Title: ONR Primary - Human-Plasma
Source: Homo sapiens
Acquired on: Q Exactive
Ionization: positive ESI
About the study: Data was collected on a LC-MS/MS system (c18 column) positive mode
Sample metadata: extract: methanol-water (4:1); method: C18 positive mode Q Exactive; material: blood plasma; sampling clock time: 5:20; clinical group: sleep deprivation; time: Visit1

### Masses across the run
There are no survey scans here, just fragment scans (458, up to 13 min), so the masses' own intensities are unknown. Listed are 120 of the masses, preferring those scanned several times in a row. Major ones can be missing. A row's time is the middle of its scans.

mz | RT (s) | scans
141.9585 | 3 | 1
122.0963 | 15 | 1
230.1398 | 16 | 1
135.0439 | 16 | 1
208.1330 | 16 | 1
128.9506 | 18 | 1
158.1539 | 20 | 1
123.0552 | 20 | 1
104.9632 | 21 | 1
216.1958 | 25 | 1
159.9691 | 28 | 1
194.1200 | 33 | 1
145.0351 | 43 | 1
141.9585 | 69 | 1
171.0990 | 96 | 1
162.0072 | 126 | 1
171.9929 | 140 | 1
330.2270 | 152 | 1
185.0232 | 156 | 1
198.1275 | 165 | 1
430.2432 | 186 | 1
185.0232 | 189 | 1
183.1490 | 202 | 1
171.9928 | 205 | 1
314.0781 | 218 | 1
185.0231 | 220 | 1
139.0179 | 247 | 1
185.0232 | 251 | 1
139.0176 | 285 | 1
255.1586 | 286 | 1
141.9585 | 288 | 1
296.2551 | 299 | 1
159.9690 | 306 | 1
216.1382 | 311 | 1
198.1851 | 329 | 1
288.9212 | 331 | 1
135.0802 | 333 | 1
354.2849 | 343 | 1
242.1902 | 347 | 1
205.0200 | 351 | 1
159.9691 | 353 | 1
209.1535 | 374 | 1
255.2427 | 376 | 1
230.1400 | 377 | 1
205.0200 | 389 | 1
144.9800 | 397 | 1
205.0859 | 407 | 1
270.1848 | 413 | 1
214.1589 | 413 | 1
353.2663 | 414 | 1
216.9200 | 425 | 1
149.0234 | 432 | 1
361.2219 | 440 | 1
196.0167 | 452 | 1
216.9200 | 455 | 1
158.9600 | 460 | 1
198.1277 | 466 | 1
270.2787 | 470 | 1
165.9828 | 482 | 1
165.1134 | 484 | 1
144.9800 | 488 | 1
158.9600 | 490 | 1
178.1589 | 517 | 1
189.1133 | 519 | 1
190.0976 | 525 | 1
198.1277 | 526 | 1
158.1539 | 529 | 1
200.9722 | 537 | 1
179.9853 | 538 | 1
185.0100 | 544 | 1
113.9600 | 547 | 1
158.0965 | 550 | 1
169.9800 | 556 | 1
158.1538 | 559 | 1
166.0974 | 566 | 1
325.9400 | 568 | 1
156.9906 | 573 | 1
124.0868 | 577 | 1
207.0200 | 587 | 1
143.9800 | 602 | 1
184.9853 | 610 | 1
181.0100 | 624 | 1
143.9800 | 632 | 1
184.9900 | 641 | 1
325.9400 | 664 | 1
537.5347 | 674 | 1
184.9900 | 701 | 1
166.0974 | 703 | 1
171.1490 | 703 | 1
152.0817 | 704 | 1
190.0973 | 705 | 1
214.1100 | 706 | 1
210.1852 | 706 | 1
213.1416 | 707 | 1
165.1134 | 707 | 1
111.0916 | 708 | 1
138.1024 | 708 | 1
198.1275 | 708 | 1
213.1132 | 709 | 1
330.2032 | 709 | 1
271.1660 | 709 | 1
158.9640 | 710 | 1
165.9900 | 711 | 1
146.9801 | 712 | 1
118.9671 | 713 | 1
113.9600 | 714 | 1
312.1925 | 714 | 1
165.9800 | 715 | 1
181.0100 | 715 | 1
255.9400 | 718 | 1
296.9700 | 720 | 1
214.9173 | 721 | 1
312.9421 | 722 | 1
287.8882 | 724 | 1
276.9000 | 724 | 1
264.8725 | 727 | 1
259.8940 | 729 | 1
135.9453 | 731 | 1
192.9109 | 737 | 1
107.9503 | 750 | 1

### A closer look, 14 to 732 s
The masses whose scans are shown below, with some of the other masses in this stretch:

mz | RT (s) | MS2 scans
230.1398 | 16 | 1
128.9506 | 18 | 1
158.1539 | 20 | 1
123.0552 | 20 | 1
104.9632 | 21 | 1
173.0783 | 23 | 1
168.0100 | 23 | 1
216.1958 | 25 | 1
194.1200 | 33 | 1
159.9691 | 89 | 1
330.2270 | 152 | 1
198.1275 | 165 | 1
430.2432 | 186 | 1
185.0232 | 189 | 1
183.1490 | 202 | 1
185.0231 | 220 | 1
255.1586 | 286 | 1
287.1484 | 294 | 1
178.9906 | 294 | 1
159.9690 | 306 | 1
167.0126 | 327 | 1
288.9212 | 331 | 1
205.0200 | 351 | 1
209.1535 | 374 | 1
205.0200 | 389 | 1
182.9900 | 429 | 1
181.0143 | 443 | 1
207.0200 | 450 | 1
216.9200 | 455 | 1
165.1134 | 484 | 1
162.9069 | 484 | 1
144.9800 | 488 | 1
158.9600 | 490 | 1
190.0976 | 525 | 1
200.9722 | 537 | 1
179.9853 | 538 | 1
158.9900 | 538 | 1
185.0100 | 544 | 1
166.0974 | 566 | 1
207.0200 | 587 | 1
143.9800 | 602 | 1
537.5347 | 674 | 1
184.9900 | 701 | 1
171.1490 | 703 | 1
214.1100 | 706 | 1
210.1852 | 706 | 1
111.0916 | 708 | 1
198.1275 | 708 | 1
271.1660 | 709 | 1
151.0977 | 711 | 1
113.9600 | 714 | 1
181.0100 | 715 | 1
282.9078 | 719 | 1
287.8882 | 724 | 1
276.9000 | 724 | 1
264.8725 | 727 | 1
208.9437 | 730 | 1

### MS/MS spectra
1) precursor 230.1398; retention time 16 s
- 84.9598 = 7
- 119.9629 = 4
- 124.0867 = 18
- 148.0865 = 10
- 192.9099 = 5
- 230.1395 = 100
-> Tentative composition C12H16N5+.
Assigned peaks:
  230.1395: precursor
  148.0865: C8H10N3+
  124.0867: C6H10N3+

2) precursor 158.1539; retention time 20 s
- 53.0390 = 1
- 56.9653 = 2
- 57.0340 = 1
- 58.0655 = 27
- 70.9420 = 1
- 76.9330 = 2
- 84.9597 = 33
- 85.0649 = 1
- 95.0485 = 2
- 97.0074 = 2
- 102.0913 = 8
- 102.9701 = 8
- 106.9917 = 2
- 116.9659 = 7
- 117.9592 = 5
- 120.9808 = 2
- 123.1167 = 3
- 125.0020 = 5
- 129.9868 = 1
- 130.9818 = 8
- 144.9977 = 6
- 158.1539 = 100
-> C9H20NO+; most likely C9H19NO as [M+H]+. No structure assigned.

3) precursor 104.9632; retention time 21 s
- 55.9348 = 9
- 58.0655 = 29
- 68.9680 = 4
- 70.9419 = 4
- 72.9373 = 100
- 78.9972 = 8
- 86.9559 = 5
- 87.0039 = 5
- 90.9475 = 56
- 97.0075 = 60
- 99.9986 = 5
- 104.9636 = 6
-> Reads as inorganic or metal-containing ion.

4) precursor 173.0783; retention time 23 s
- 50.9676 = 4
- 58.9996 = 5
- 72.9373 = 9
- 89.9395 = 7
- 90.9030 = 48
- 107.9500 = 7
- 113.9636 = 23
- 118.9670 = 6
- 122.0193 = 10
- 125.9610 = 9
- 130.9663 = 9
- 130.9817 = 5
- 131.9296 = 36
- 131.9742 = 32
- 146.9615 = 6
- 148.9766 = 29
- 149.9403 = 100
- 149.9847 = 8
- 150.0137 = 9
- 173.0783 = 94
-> Reads as inorganic or metal-containing ion.

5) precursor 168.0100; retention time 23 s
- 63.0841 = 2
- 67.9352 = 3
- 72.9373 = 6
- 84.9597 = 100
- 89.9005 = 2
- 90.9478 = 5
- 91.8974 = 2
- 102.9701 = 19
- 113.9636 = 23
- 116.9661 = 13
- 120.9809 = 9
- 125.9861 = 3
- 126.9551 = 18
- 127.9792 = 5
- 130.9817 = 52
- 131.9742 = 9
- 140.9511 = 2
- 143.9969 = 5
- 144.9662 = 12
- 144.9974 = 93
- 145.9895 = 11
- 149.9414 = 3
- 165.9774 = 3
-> Reads as inorganic or metal-containing ion.

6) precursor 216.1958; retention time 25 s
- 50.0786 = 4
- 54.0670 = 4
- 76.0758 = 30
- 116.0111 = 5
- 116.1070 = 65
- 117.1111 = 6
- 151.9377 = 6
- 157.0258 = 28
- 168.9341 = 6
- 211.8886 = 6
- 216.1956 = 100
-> C12H26NO2+; most likely C12H25NO2 as [M+H]+. No structure assigned. This scan alone may not settle the call.
Assigned peaks:
  216.1956: precursor
  116.1070: C6H14NO+
  76.0758: C3H10NO+

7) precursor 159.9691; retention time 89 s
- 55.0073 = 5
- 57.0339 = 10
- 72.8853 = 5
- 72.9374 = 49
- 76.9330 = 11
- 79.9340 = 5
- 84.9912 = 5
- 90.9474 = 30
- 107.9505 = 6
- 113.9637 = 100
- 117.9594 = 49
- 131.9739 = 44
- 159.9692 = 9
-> Reads as inorganic or metal-containing ion.

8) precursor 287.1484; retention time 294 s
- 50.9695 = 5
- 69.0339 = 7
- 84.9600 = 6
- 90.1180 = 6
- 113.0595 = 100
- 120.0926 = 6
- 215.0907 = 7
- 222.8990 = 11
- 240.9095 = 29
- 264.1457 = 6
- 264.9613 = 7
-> Tentative composition C14H23O6+. This spectrum alone may not be enough to confirm it.
Ranked candidates for C14H22O6 [M+H]+:
  35% C=C(C)C(=O)OCCOCCOCCOC(=O)C(=C)C
  65% not listed
Assigned peaks:
  215.0907: C10H15O5+
  113.0595: C6H9O2+
  69.0339: C4H5O+

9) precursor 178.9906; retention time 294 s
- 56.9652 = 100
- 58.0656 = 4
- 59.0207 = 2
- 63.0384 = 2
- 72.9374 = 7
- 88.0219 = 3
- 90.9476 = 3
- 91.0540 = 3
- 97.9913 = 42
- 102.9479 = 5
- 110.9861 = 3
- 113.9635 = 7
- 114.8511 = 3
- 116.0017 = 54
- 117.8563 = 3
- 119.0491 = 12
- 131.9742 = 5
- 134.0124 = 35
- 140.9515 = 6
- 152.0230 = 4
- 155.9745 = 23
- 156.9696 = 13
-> Reads as inorganic or metal-containing ion.

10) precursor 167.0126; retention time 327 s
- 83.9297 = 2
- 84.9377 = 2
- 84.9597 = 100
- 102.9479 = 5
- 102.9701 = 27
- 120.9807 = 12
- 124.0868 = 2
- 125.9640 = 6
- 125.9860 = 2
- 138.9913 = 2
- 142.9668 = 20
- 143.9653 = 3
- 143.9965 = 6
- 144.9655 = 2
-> Reads as inorganic or metal-containing ion.

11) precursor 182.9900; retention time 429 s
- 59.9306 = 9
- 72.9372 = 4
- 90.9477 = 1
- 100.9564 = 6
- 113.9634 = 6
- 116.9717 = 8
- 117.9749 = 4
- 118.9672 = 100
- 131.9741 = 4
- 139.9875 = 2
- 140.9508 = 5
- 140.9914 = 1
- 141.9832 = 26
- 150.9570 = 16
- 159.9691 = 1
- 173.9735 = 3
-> Reads as inorganic or metal-containing ion.

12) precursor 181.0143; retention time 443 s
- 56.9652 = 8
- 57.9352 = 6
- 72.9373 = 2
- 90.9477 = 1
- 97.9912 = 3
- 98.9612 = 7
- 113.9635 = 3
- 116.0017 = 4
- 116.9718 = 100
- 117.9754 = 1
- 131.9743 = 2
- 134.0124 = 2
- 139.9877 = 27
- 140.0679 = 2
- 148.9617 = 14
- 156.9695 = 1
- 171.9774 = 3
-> Reads as inorganic or metal-containing ion.

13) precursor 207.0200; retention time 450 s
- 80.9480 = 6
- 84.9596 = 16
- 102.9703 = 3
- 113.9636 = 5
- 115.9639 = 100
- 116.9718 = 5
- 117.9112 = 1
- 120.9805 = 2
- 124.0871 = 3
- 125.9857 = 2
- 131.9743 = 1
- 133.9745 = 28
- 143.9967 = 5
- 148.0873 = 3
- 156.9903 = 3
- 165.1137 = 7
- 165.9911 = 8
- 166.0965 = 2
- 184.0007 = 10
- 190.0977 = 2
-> Reads as inorganic or metal-containing ion. This scan alone may not settle the call.

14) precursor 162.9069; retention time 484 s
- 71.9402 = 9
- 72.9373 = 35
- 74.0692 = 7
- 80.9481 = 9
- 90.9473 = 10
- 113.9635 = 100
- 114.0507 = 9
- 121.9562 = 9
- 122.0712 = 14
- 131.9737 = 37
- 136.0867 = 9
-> Reads as inorganic or metal-containing ion.

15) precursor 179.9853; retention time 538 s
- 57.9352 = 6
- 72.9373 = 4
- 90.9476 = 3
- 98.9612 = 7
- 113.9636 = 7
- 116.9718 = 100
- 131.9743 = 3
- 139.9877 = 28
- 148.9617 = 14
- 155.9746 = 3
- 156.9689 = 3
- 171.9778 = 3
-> Reads as iron adduct ion (FeC5H6N3O+).

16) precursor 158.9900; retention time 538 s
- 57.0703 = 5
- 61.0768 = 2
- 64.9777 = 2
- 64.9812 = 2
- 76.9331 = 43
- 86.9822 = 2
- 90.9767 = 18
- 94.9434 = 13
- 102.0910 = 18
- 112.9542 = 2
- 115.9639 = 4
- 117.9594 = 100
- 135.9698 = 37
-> Reads as inorganic or metal-containing ion.

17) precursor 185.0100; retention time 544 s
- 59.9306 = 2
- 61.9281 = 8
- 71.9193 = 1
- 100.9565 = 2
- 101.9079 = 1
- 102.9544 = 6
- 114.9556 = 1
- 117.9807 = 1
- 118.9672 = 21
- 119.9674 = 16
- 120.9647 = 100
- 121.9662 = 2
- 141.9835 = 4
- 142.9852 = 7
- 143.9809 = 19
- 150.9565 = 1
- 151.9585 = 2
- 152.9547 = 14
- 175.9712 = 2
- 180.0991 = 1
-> Reads as inorganic or metal-containing ion.

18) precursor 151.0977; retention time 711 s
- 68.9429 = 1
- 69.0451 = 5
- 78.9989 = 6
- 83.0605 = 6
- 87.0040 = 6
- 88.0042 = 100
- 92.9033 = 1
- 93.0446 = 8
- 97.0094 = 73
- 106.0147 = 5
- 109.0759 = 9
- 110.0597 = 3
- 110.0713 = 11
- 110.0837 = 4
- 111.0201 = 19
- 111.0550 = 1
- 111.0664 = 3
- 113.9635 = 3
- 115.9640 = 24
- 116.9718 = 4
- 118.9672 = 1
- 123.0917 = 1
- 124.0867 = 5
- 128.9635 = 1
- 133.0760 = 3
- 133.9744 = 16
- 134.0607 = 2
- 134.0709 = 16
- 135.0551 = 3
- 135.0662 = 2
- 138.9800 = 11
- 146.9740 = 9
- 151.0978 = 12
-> Tentative composition C7H11N4+. This scan alone may not settle the call. Much of the strong signal is not assigned to this ion.

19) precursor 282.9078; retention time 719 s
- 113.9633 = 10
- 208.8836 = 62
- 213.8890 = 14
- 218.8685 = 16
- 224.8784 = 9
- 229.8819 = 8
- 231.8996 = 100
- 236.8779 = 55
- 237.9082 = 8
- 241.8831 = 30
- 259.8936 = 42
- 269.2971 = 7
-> Reads as inorganic or metal-containing ion.

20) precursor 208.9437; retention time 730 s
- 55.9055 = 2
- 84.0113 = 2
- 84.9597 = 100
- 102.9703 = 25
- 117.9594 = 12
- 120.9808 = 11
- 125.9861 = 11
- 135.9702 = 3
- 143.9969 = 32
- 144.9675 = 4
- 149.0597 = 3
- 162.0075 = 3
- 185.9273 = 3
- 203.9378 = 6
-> Reads as inorganic or metal-containing ion.

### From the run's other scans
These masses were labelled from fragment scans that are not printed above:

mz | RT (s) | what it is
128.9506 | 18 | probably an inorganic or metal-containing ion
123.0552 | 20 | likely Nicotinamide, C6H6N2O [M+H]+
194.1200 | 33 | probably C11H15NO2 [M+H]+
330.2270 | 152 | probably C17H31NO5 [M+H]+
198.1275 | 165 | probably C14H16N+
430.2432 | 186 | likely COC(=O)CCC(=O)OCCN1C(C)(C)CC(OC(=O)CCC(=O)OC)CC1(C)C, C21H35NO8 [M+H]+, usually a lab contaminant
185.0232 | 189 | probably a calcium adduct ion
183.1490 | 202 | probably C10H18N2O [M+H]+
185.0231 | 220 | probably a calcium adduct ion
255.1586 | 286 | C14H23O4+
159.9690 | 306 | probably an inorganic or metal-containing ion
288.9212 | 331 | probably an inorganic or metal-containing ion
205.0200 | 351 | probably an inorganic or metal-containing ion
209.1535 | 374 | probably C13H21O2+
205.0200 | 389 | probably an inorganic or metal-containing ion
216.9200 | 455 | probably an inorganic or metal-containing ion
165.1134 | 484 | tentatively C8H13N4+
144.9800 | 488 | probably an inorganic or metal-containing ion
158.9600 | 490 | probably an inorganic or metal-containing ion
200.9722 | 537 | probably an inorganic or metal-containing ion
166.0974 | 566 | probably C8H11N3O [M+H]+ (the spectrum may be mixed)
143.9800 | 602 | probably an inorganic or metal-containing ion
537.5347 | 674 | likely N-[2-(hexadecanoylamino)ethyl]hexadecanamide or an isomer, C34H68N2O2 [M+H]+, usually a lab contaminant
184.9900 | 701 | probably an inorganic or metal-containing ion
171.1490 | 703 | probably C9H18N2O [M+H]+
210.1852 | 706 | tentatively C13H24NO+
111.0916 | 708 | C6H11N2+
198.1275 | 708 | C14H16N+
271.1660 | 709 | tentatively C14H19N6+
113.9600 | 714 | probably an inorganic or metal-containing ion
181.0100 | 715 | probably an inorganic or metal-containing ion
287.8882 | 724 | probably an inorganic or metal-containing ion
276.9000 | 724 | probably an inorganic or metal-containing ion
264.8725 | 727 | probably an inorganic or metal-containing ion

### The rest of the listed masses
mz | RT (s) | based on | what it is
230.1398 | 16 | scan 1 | tentatively C12H16N5+
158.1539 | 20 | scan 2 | probably C9H19NO [M+H]+
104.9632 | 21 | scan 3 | probably an inorganic or metal-containing ion
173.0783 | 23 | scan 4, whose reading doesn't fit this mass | no label
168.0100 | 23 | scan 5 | probably an inorganic or metal-containing ion
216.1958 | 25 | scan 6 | probably C12H25NO2 [M+H]+
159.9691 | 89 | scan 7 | probably an inorganic or metal-containing ion
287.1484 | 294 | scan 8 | tentatively C14H23O6+
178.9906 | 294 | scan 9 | probably an inorganic or metal-containing ion
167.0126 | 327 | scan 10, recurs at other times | probably an inorganic or metal-containing ion (perhaps background, or a peak's tail)
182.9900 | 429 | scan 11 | probably an inorganic or metal-containing ion
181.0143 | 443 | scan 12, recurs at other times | probably an inorganic or metal-containing ion (perhaps background, or a peak's tail)
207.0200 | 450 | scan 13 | probably an inorganic or metal-containing ion
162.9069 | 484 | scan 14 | probably an inorganic or metal-containing ion
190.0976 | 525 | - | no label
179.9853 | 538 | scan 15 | probably an iron adduct ion
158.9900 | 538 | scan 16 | probably an inorganic or metal-containing ion
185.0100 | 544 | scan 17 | probably an inorganic or metal-containing ion
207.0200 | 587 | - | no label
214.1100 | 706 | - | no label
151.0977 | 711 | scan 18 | tentatively C7H11N4+ (the spectrum may be mixed)
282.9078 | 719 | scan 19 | probably an inorganic or metal-containing ion
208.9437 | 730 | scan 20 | probably an inorganic or metal-containing ion